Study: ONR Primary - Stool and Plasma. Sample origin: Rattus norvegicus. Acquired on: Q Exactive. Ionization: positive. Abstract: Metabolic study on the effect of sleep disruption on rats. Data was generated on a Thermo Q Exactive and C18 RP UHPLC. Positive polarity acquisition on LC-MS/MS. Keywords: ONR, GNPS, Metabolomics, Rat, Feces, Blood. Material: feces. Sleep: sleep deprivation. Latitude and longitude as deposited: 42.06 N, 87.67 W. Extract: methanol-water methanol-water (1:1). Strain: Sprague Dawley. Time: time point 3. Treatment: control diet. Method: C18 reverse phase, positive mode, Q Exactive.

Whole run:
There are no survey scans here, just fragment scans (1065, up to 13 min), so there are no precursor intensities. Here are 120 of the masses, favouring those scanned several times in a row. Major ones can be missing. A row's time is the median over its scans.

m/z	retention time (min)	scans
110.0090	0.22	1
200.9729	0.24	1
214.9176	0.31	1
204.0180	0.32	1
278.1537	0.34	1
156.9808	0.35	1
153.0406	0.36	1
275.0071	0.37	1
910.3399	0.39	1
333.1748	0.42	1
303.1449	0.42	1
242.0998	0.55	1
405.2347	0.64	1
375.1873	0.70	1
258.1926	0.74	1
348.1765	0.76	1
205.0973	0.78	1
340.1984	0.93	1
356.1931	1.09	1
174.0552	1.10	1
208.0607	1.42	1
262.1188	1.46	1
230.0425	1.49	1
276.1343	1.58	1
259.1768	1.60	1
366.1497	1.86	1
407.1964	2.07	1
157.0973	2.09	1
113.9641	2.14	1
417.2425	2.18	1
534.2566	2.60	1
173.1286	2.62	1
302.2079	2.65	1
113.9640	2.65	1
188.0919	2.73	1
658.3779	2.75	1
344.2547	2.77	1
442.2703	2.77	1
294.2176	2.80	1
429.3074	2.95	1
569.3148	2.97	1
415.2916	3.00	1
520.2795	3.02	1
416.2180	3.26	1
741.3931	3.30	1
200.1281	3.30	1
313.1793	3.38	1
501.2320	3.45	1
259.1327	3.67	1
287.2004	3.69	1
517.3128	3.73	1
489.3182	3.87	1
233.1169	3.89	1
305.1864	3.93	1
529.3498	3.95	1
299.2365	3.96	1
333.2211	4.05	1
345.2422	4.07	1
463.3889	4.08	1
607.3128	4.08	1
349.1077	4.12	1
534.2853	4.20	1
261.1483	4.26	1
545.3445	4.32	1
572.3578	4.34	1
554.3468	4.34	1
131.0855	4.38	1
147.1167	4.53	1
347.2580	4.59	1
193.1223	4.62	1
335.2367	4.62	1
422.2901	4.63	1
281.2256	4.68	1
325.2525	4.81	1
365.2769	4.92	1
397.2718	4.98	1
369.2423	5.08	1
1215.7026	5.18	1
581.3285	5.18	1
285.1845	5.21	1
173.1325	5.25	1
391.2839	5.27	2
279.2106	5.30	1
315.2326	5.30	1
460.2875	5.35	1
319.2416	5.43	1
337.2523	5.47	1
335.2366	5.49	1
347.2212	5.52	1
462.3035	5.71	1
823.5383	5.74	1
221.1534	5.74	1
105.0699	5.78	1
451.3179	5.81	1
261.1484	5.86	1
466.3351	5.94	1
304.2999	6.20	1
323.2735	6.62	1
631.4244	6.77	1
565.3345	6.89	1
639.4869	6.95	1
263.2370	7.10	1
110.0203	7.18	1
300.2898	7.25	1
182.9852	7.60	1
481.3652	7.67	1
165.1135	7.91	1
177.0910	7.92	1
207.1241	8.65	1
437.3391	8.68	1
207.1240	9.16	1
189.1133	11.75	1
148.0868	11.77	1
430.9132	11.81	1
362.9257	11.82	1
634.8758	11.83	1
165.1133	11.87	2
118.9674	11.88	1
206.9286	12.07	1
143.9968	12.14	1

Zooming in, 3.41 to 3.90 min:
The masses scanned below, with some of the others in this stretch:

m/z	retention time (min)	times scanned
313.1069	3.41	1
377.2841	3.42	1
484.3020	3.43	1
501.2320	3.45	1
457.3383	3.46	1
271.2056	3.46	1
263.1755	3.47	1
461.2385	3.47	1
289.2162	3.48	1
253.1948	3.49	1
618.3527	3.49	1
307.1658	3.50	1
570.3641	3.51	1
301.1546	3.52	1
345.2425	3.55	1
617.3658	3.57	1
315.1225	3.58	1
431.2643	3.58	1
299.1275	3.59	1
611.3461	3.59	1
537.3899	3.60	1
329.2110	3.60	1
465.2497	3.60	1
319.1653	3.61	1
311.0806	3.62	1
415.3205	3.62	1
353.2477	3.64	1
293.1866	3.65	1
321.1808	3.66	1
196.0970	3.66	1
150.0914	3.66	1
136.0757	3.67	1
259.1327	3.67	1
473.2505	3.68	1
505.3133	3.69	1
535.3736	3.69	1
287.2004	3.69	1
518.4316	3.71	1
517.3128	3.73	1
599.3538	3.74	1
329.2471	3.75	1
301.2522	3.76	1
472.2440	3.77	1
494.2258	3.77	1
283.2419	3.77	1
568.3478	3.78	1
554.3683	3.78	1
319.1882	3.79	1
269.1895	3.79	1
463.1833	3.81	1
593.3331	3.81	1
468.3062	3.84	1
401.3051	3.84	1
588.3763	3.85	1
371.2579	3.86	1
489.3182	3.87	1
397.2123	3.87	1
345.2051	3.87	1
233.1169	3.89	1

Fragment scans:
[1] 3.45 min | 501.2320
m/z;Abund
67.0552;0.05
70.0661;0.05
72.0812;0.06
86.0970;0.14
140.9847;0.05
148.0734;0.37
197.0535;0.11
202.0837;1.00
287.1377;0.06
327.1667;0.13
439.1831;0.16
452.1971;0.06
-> Fragments with one fitting formula: 86.0970 C5H12N+, 72.0812 C4H10N+.

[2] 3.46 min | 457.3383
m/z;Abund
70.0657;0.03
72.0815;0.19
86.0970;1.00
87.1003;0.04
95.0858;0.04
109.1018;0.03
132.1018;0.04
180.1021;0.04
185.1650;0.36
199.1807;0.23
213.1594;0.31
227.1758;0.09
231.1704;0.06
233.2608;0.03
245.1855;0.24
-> Composition C23H45N4O5+; not identified further.
Peaks: 245.1855 C12H25N2O3+; 231.1704 C11H23N2O3+; 227.1758 C12H23N2O2+; 213.1594 C11H21N2O2+; 199.1807 C11H23N2O+; 185.1650 C10H21N2O+; 95.0858 C7H11+; 86.0970 C5H12N+; 72.0815 C4H10N+

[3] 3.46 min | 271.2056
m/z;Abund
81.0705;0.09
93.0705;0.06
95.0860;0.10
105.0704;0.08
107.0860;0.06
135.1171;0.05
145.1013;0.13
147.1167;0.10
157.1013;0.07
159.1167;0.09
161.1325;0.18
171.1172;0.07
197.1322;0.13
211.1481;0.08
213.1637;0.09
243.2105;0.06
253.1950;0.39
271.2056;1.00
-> Composition C19H27O+; not identified further. Likely class: Steroids and steroid derivatives.
Peaks: 271.2056 C19H27O+ (precursor); 253.1950 C19H25+ (H2O lost); 243.2105 C18H27+ (CO lost); 213.1637 C16H21+ (C3H6O lost); 211.1481 C16H19+ (C3H8O lost); 197.1322 C15H17+ (C4H10O lost); 171.1172 C13H15+ (C6H12O lost); 161.1325 C12H17+ (C7H10O lost); 159.1167 C12H15+ (C7H12O lost); 157.1013 C12H13+ (C7H14O lost); 147.1167 C11H15+ (C8H12O lost); 145.1013 C11H13+ (C8H14O lost); 135.1171 C10H15+ (C9H12O lost); 107.0860 C8H11+ (C11H16O lost); 105.0704 C8H9+ (C11H18O lost); 95.0860 C7H11+ (C12H16O lost); 93.0705 C7H9+ (C12H18O lost); 81.0705 C6H9+ (C13H18O lost)

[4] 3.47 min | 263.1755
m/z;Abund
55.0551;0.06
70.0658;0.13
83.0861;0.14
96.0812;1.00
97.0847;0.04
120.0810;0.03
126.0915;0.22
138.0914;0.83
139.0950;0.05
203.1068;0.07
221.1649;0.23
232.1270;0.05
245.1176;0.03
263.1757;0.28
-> Ion formula probably C15H23N2O2+.
Peaks: 263.1757 C15H23N2O2+ (precursor); 221.1649 C13H21N2O+ (C2H2O lost); 203.1068 C13H15O2+ (C2H8N2 lost); 138.0914 C8H12NO+ (C7H11NO lost); 126.0915 C7H12NO+ (C8H11NO lost); 96.0812 C6H10N+ (C9H13NO2 lost); 83.0861 C6H11+ (C9H12N2O2 lost); 70.0658 C4H8N+ (C11H15NO2 lost); 55.0551 C4H7+

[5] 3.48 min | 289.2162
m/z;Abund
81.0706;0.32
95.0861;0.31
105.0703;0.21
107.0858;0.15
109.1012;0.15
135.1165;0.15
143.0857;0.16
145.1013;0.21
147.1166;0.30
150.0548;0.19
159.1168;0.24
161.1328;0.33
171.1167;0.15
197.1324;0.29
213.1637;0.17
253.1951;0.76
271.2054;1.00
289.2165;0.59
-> Composition C19H29O2+; not identified further.
Peaks: 289.2165 C19H29O2+ (precursor); 271.2054 C19H27O+ (H2O lost); 253.1951 C19H25+ (2 H2O lost); 213.1637 C16H21+ (C3H8O2 lost); 171.1167 C13H15+ (C6H14O2 lost); 161.1328 C12H17+ (C7H12O2 lost); 159.1168 C12H15+ (C7H14O2 lost); 147.1166 C11H15+ (C8H14O2 lost); 145.1013 C11H13+ (C8H16O2 lost); 143.0857 C11H11+ (C8H18O2 lost); 135.1165 C10H15+ (C9H14O2 lost); 109.1012 C8H13+ (C11H16O2 lost); 107.0858 C8H11+ (C11H18O2 lost); 105.0703 C8H9+ (C11H20O2 lost); 95.0861 C7H11+ (C12H18O2 lost); 81.0706 C6H9+

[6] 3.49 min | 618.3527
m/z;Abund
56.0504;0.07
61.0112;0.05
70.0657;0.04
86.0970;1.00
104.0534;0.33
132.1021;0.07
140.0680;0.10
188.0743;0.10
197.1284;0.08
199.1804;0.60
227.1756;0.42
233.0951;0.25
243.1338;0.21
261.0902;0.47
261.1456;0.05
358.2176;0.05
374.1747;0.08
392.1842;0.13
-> C28H52N5O8S+; most likely C28H51N5O8S as [M+H]+. No structure assigned.
Peaks: 392.1842 C16H30N3O6S+; 374.1747 C16H28N3O5S+; 261.1456 C11H21N2O5+; 261.0902 C10H17N2O4S+; 243.1338 C11H19N2O4+; 233.0951 C9H17N2O3S+; 227.1756 C12H23N2O2+; 199.1804 C11H23N2O+; 197.1284 C10H17N2O2+; 188.0743 C8H14NO2S+; 132.1021 C6H14NO2+; 104.0534 C4H10NS+; 86.0970 C5H12N+; 70.0657 C4H8N+; 61.0112 C2H5S+; 56.0504 C3H6N+

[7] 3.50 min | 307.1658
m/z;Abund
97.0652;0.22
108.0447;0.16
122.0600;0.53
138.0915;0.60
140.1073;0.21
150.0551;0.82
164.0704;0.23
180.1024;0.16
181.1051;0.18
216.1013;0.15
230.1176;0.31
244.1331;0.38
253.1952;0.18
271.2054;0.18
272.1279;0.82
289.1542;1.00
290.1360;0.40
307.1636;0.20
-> Composition C16H23N2O4+; not identified further.
Peaks: 307.1636 C16H23N2O4+ (precursor); 289.1542 C16H21N2O3+ (H2O lost); 272.1279 C16H18NO3+ (H2O + NH3 lost); 244.1331 C15H18NO2+ (CH5NO2 lost); 230.1176 C14H16NO2+ (C2H7NO2 lost); 216.1013 C13H14NO2+ (C3H9NO2 lost); 180.1024 C10H14NO2+ (C6H9NO2 lost); 164.0704 C9H10NO2+ (C7H13NO2 lost); 150.0551 C8H8NO2+ (C8H15NO2 lost); 140.1073 C8H14NO+ (C8H9NO3 lost); 138.0915 C8H12NO+ (C8H11NO3 lost); 122.0600 C7H8NO+ (C9H15NO3 lost); 108.0447 C6H6NO+ (C10H17NO3 lost); 97.0652 C6H9O+

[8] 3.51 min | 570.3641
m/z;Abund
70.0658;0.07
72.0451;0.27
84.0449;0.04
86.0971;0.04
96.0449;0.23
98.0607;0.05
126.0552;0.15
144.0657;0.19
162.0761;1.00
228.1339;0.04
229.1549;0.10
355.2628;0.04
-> C30H52NO9+; most likely C30H51NO9 as [M+H]+. No structure assigned. Likely class: Steroids and steroid derivatives.
Peaks: 162.0761 C6H12NO4+; 144.0657 C6H10NO3+; 126.0552 C6H8NO2+; 98.0607 C5H8NO+; 96.0449 C5H6NO+; 86.0971 C5H12N+; 84.0449 C4H6NO+; 72.0451 C3H6NO+; 70.0658 C4H8N+

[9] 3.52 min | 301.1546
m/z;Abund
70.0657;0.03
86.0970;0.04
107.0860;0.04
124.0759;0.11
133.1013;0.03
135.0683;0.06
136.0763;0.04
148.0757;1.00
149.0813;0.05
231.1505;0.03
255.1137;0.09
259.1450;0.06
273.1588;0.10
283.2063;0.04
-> Composition C17H21N2O3+; not identified further.
Peaks: 259.1450 C15H19N2O2+ (C2H2O lost); 255.1137 C15H15N2O2+ (C2H6O lost); 148.0757 C9H10NO+ (C8H11NO2 lost); 136.0763 C8H10NO+ (C9H11NO2 lost); 124.0759 C7H10NO+ (C10H11NO2 lost)

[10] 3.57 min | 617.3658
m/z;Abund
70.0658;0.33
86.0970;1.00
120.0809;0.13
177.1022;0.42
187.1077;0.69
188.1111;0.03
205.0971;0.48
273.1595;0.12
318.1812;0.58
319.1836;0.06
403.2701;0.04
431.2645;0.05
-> C31H49N6O7+; most likely C31H48N6O7 as [M+H]+. No structure assigned. Likely class: Polypeptides.
Peaks: 431.2645 C23H35N4O4+ (C8H14N2O3 lost); 318.1812 C17H24N3O3+; 273.1595 C16H21N2O2+; 205.0971 C11H13N2O2+; 187.1077 C8H15N2O3+; 177.1022 C10H13N2O+; 120.0809 C8H10N+; 86.0970 C5H12N+; 70.0658 C4H8N+

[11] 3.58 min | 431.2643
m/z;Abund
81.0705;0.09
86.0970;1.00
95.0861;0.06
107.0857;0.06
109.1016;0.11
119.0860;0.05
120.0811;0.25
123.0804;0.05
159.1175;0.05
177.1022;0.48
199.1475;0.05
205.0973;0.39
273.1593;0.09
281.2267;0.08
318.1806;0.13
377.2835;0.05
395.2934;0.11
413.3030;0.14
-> Fragments with one fitting formula: 159.1175 C12H15+, 120.0811 C8H10N+, 119.0860 C9H11+, 109.1016 C8H13+, 107.0857 C8H11+, 95.0861 C7H11+, 86.0970 C5H12N+, 81.0705 C6H9+. Commonly read as 120.0811 (phenylalanine immonium), 86.0970 (leucine or isoleucine immonium), though other structures fit.

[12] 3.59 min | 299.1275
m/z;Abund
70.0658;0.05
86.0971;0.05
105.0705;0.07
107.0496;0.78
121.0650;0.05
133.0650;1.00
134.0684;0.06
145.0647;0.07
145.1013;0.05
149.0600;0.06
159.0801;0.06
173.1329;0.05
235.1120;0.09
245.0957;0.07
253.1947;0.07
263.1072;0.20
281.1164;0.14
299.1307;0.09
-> [M+H]+ of Enterolactone (C18H18O4); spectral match. O=C1OCC(Cc2cccc(O)c2)C1Cc1cccc(O)c1 No standard was run, so an isomer is possible. Belongs to Lignans, neolignans and related compounds / Furanoid lignans.
Peaks: 299.1307 C18H19O4+ (precursor); 281.1164 C18H17O3+ (H2O lost); 263.1072 C18H15O2+ (2 H2O lost); 245.0957 C18H13O+ (3 H2O lost); 235.1120 C17H15O+ (CH2O2 + H2O lost); 159.0801 C11H11O+ (C7H8O3 lost); 149.0600 C9H9O2+ (C9H10O2 lost); 145.0647 C10H9O+ (C8H10O3 lost); 133.0650 C9H9O+ (C9H10O3 lost); 121.0650 C8H9O+ (C10H10O3 lost); 107.0496 C7H7O+ (*Cc1cccc(O)c1); 105.0705 C8H9+ (C10H10O4 lost)

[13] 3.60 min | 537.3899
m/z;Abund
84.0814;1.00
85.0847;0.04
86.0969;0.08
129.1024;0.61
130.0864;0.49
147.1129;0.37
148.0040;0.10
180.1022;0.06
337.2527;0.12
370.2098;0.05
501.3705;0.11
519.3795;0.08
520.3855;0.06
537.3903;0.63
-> C30H53N2O6+; most likely C30H52N2O6 as [M+H]+. No structure assigned. Likely class: Steroids and steroid derivatives.
Peaks: 537.3903 C30H53N2O6+ (precursor); 519.3795 C30H51N2O5+ (H2O lost); 501.3705 C30H49N2O4+ (2 H2O lost); 180.1022 C10H14NO2+; 147.1129 C6H15N2O2+; 130.0864 C6H12NO2+; 129.1024 C6H13N2O+; 86.0969 C5H12N+; 84.0814 C5H10N+
Possible structures for C30H52N2O6 [M+H]+ (probability): Lys-bMCA, CC(CCC(=O)NC(CCCCN)C(=O)O)C1CCC2C3C(O)C(O)C4CC(O)CCC4(C)C3CCC12C (in silico) 0.07; Lys-CA, CC(CCC(=O)NC(CCCCN)C(=O)O)C1CCC2C3C(O)CC4CC(O)CCC4(C)C3CC(O)C12C 0.05; other 0.88

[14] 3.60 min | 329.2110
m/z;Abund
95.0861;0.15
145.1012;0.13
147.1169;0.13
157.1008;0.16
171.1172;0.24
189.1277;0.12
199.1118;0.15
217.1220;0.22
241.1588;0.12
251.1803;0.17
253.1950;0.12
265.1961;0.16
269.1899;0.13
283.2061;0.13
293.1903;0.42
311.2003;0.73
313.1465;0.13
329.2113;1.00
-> Composition C21H29O3+; not identified further.
Peaks: 329.2113 C21H29O3+ (precursor); 311.2003 C21H27O2+ (H2O lost); 293.1903 C21H25O+ (2 H2O lost); 283.2061 C20H27O+ (CH2O2 lost); 269.1899 C19H25O+ (C2H4O2 lost); 265.1961 C20H25+ (CH2O2 + H2O lost); 253.1950 C19H25+ (C2H4O3 lost); 251.1803 C19H23+ (C2H6O3 lost); 241.1588 C17H21O+ (C4H8O2 lost); 217.1220 C14H17O2+ (C7H12O lost); 199.1118 C14H15O+ (C7H14O2 lost); 189.1277 C13H17O+ (C8H12O2 lost); 171.1172 C13H15+ (C8H14O3 lost); 157.1008 C12H13+ (C9H16O3 lost); 147.1169 C11H15+ (C10H14O3 lost); 145.1012 C11H13+ (C10H16O3 lost); 95.0861 C7H11+

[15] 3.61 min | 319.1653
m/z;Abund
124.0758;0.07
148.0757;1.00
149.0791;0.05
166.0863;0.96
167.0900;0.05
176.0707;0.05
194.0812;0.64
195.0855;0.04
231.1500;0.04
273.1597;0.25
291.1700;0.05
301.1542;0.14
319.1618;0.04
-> C17H23N2O4+; most likely C17H22N2O4 as [M+H]+. No structure assigned.
Peaks: 319.1618 C17H23N2O4+ (precursor); 301.1542 C17H21N2O3+ (H2O lost); 291.1700 C16H23N2O3+ (CO lost); 273.1597 C16H21N2O2+ (CH2O2 lost); 231.1500 C14H19N2O+ (C3H4O3 lost); 194.0812 C10H12NO3+ (C7H11NO lost); 176.0707 C10H10NO2+ (C7H13NO2 lost); 166.0863 C9H12NO2+ (C8H11NO2 lost); 148.0757 C9H10NO+ (C8H13NO3 lost); 124.0758 C7H10NO+ (C10H13NO3 lost)

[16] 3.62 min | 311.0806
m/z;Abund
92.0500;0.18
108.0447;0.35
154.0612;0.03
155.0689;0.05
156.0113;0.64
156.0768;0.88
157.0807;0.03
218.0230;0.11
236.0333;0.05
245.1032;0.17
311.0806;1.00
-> C12H14N4O4S, seen as [M+H]+. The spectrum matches Sulfadimethoxine, COc1cc(NS(=O)(=O)c2ccc(N)cc2)nc(OC)n1 (MSI level 2). Could also be Sulfadoxine (COc1ncnc(NS(=O)(=O)c2ccc(N)cc2)c1OC). Belongs to Benzene and substituted derivatives.
Peaks: 311.0806 C12H15N4O4S+ (precursor); 245.1032 C12H13N4O2+ (H2O2S lost); 218.0230 C6H8N3O4S+ (C6H7N lost); 156.0768 C6H10N3O2+ (C6H5NO2S lost); 156.0113 C6H6NO2S+ (C6H9N3O2 lost); 154.0612 C6H8N3O2+ (C6H7NO2S lost); 108.0447 C6H6NO+; 92.0500 C6H6N+

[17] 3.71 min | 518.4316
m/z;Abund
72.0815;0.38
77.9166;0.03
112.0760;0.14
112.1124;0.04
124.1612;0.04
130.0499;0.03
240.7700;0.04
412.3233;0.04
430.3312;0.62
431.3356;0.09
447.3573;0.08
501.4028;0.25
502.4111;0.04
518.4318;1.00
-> C31H56N3O3+; most likely C31H55N3O3 as [M+H]+. No structure assigned. Likely class: Steroids and steroid derivatives.
Peaks: 518.4318 C31H56N3O3+ (precursor); 447.3573 C27H47N2O3+ (C4H9N lost); 430.3312 C27H44NO3+ (C4H12N2 lost); 130.0499 C5H8NO3+; 112.1124 C7H14N+; 112.0760 C6H10NO+; 72.0815 C4H10N+

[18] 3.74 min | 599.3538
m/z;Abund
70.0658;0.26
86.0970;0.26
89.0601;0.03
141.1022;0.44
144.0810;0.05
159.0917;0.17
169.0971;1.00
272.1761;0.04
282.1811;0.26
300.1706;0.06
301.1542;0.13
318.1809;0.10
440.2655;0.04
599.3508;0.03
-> [M+H]+ of C31H46N6O6; a weak lead is CCC(C)C(NC(=O)C(C)NC(=O)C1CCCN1C(=O)C(N)Cc1c[nH]c2ccccc12)C(=O)NC(CC(C)C)C(=O)O or something close to it. Likely class: Polypeptides.
Peaks: 599.3508 C31H47N6O6+ (precursor); 318.1809 C17H24N3O3+; 301.1542 C17H21N2O3+; 300.1706 C17H22N3O2+; 282.1811 C14H24N3O3+; 169.0971 C8H13N2O2+; 159.0917 C10H11N2+; 144.0810 C10H10N+; 141.1022 C7H13N2O+; 86.0970 C5H12N+; 70.0658 C4H8N+

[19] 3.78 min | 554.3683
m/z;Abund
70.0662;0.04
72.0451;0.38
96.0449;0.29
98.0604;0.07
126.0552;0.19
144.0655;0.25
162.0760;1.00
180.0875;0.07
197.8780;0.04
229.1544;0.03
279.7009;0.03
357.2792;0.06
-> C30H52NO8+; most likely C30H51NO8 as [M+H]+. No structure assigned. Likely class: Steroids and steroid derivatives.
Peaks: 357.2792 C24H37O2+ (C6H15NO6 lost); 180.0875 C6H14NO5+; 162.0760 C6H12NO4+; 144.0655 C6H10NO3+; 126.0552 C6H8NO2+; 98.0604 C5H8NO+; 96.0449 C5H6NO+; 72.0451 C3H6NO+

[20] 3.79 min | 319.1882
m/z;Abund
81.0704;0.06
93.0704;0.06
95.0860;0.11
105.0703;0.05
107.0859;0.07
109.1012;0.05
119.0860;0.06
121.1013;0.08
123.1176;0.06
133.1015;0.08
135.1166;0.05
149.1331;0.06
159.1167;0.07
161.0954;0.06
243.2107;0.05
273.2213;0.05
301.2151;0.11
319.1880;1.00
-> Ion formula probably C17H28NaO4+.
Peaks: 319.1880 C17H28NaO4+ (precursor); 161.0954 C11H13O+; 159.1167 C12H15+; 149.1331 C11H17+ (C6H11NaO4 lost); 135.1166 C10H15+ (C7H13NaO4 lost); 133.1015 C10H13+ (C7H15NaO4 lost); 123.1176 C9H15+ (C8H13NaO4 lost); 121.1013 C9H13+ (C8H15NaO4 lost); 119.0860 C9H11+; 109.1012 C8H13+; 107.0859 C8H11+; 105.0703 C8H9+; 95.0860 C7H11+; 93.0704 C7H9+; 81.0704 C6H9+

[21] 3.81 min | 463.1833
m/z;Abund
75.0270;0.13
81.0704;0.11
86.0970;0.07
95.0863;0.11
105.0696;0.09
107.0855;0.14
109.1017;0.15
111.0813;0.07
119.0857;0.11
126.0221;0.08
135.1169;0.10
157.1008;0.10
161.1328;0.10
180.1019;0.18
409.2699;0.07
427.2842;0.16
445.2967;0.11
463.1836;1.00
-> Ion formula probably C24H28N2NaO6+. This scan alone may not settle the call.
Peaks: 463.1836 C24H28N2NaO6+ (precursor); 180.1019 C10H14NO2+; 161.1328 C12H17+; 157.1008 C12H13+; 135.1169 C10H15+; 119.0857 C9H11+; 111.0813 C7H11O+; 109.1017 C8H13+; 107.0855 C8H11+; 105.0696 C8H9+; 95.0863 C7H11+; 86.0970 C5H12N+; 81.0704 C6H9+

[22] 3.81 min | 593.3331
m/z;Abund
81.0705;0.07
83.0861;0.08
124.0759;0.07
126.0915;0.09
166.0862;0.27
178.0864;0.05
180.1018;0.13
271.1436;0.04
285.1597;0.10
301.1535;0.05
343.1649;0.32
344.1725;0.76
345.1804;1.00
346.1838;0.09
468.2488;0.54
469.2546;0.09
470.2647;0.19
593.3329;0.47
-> Tentatively Urobilinogen, CCC1=C(C)C(Cc2[nH]c(Cc3[nH]c(CC4NC(=O)C(C)=C4CC)c(C)c3CCC(=O)O)c(CCC(=O)O)c2C)NC1=O (C33H44N4O6, [M+H]+). Likely class: Tetrapyrroles and derivatives.
Peaks: 593.3329 C33H45N4O6+ (precursor); 470.2647 C26H36N3O5+ (C7H9NO lost); 468.2488 C26H34N3O5+ (C7H11NO lost); 345.1804 C19H25N2O4+; 344.1725 C19H24N2O4+•; 343.1649 C19H23N2O4+; 285.1597 C17H21N2O2+; 180.1018 C10H14NO2+; 178.0864 C10H12NO2+; 166.0862 C9H12NO2+; 126.0915 C7H12NO+; 124.0759 C7H10NO+; 83.0861 C6H11+; 81.0705 C6H9+
Possible structures for C33H44N4O6 [M+H]+ (probability): Urobilinogen, CCC1=C(C)C(Cc2[nH]c(Cc3[nH]c(CC4NC(=O)C(C)=C4CC)c(C)c3CCC(=O)O)c(CCC(=O)O)c2C)NC1=O 0.53; other 0.47

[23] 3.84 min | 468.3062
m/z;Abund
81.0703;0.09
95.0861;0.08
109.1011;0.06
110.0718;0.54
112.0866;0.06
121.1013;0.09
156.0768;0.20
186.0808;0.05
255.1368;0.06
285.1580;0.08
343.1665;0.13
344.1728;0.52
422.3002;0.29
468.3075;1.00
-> Composition C24H42N3O6+; not identified further. This scan alone may not settle the call.
Peaks: 468.3075 C24H42N3O6+ (precursor); 422.3002 C23H40N3O4+ (CH2O2 lost); 285.1580 C14H23NO5+•; 255.1368 C15H17N3O+•; 156.0768 C6H10N3O2+; 121.1013 C9H13+; 112.0866 C5H10N3+; 110.0718 C5H8N3+; 109.1011 C8H13+; 95.0861 C7H11+; 81.0703 C6H9+
Possible structures for C24H41N3O6 [M+H]+ (probability): O=C(O)CCCCCCCCCCCCCCCC(O)C(=O)NC(Cc1cnc[nH]1)C(=O)O (in silico) 0.08; CCCCCCCCC1OOC(CCCCCCCC(=O)NC(Cc2cnc[nH]2)C(=O)O)O1 (in silico) 0.04; other 0.88

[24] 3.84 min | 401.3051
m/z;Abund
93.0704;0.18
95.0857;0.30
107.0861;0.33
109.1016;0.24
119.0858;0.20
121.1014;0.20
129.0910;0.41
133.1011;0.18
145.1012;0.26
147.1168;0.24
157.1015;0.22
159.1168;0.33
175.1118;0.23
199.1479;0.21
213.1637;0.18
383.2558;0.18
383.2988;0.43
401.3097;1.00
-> Fragments with one fitting formula: 159.1168 C12H15+, 157.1015 C12H13+, 147.1168 C11H15+, 145.1012 C11H13+, 133.1011 C10H13+, 129.0910 C7H13O2+, 121.1014 C9H13+, 119.0858 C9H11+, 109.1016 C8H13+, 107.0861 C8H11+, 95.0857 C7H11+, 93.0704 C7H9+.

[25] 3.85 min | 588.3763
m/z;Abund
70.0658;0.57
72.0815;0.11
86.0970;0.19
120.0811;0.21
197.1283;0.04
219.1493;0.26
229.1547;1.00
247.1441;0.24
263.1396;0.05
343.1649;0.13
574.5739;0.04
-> C31H50N5O6+; most likely C31H49N5O6 as [M+H]+. No structure assigned.
Peaks: 343.1649 C19H23N2O4+; 263.1396 C14H19N2O3+; 247.1441 C14H19N2O2+; 229.1547 C11H21N2O3+; 219.1493 C13H19N2O+; 120.0811 C8H10N+; 86.0970 C5H12N+; 72.0815 C4H10N+; 70.0658 C4H8N+

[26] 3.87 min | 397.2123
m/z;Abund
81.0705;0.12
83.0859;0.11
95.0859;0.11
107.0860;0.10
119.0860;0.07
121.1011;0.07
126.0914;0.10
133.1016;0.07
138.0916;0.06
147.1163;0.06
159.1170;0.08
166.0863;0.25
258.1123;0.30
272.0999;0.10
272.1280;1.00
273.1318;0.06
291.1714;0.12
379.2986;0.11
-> Formula candidates: C23H29N2O4+ 0.65. The first would be C23H28N2O4 as [M+H]+. Assuming C23H29N2O4+: assigned ions: 291.1714 C16H23N2O3+, 272.1280 C16H18NO3+, 258.1123 C15H16NO3+, 166.0863 C9H12NO2+, 159.1170 C12H15+, 147.1163 C11H15+, 138.0916 C8H12NO+, 133.1016 C10H13+, 126.0914 C7H12NO+, 121.1011 C9H13+, 119.0860 C9H11+, 107.0860 C8H11+, 95.0859 C7H11+, 83.0859 C6H11+, 81.0705 C6H9+.

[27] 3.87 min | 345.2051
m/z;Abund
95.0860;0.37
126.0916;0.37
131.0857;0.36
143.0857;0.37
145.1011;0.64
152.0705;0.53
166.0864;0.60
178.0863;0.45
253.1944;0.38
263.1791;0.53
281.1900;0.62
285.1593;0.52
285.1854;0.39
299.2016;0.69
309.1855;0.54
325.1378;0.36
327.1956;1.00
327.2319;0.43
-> Ion formula probably C21H29O4+.
Peaks: 327.1956 C21H27O3+ (H2O lost); 309.1855 C21H25O2+ (2 H2O lost); 299.2016 C20H27O2+ (CH2O2 lost); 285.1854 C19H25O2+ (C2H4O2 lost); 281.1900 C20H25O+ (CH2O2 + H2O lost); 263.1791 C20H23+; 253.1944 C19H25+ (C2H4O4 lost); 145.1011 C11H13+; 143.0857 C11H11+; 131.0857 C10H11+; 95.0860 C7H11+

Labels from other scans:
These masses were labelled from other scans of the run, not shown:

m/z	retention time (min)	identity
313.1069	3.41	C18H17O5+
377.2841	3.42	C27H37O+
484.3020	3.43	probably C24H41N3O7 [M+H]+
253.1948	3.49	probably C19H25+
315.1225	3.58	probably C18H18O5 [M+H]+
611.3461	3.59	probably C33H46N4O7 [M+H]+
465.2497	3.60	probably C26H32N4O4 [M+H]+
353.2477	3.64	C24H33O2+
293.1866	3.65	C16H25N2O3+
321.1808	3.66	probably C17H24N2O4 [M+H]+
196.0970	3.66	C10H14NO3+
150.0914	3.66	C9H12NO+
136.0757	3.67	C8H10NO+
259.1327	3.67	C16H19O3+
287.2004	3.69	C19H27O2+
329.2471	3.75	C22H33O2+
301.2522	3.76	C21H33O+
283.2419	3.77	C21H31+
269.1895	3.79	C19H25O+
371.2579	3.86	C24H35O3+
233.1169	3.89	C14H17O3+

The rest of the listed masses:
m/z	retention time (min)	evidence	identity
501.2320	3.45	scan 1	unlabelled
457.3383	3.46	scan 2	C23H45N4O5+
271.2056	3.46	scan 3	C19H27O+
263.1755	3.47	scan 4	tentatively C15H23N2O2+
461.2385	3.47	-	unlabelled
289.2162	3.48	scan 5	C19H29O2+
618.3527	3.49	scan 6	probably C28H51N5O8S [M+H]+
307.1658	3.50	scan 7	C16H23N2O4+
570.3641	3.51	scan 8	probably C30H51NO9 [M+H]+
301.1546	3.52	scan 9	C17H21N2O3+
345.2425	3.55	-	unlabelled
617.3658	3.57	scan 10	probably C31H48N6O7 [M+H]+
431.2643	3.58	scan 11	unlabelled
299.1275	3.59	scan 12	putatively Enterolactone, C18H18O4 [M+H]+
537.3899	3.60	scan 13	probably C30H52N2O6 [M+H]+
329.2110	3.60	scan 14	C21H29O3+
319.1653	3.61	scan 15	probably C17H22N2O4 [M+H]+
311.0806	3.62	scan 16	putatively Sulfadimethoxine or an isomer, C12H14N4O4S [M+H]+, often an added standard
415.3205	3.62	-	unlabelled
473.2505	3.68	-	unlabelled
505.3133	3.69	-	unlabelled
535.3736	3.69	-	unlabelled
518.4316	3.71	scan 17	probably C31H55N3O3 [M+H]+
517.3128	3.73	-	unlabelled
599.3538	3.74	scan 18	tentatively CCC(C)C(NC(=O)C(C)NC(=O)C1CCCN1C(=O)C(N)Cc1c[nH]c2ccccc12)C(=O)NC(CC(C)C)C(=O)O or an isomer, C31H46N6O6 [M+H]+
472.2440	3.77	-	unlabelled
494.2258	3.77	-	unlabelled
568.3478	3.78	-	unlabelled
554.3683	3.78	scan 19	probably C30H51NO8 [M+H]+
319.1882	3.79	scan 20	tentatively C17H28NaO4+
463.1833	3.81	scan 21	tentatively C24H28N2NaO6+
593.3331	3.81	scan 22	tentatively Urobilinogen, C33H44N4O6 [M+H]+
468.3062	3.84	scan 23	probably C24H42N3O6+
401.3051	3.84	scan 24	unlabelled
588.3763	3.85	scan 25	probably C31H49N5O6 [M+H]+
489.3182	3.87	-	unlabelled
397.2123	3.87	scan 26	unlabelled
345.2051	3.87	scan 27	tentatively C21H29O4+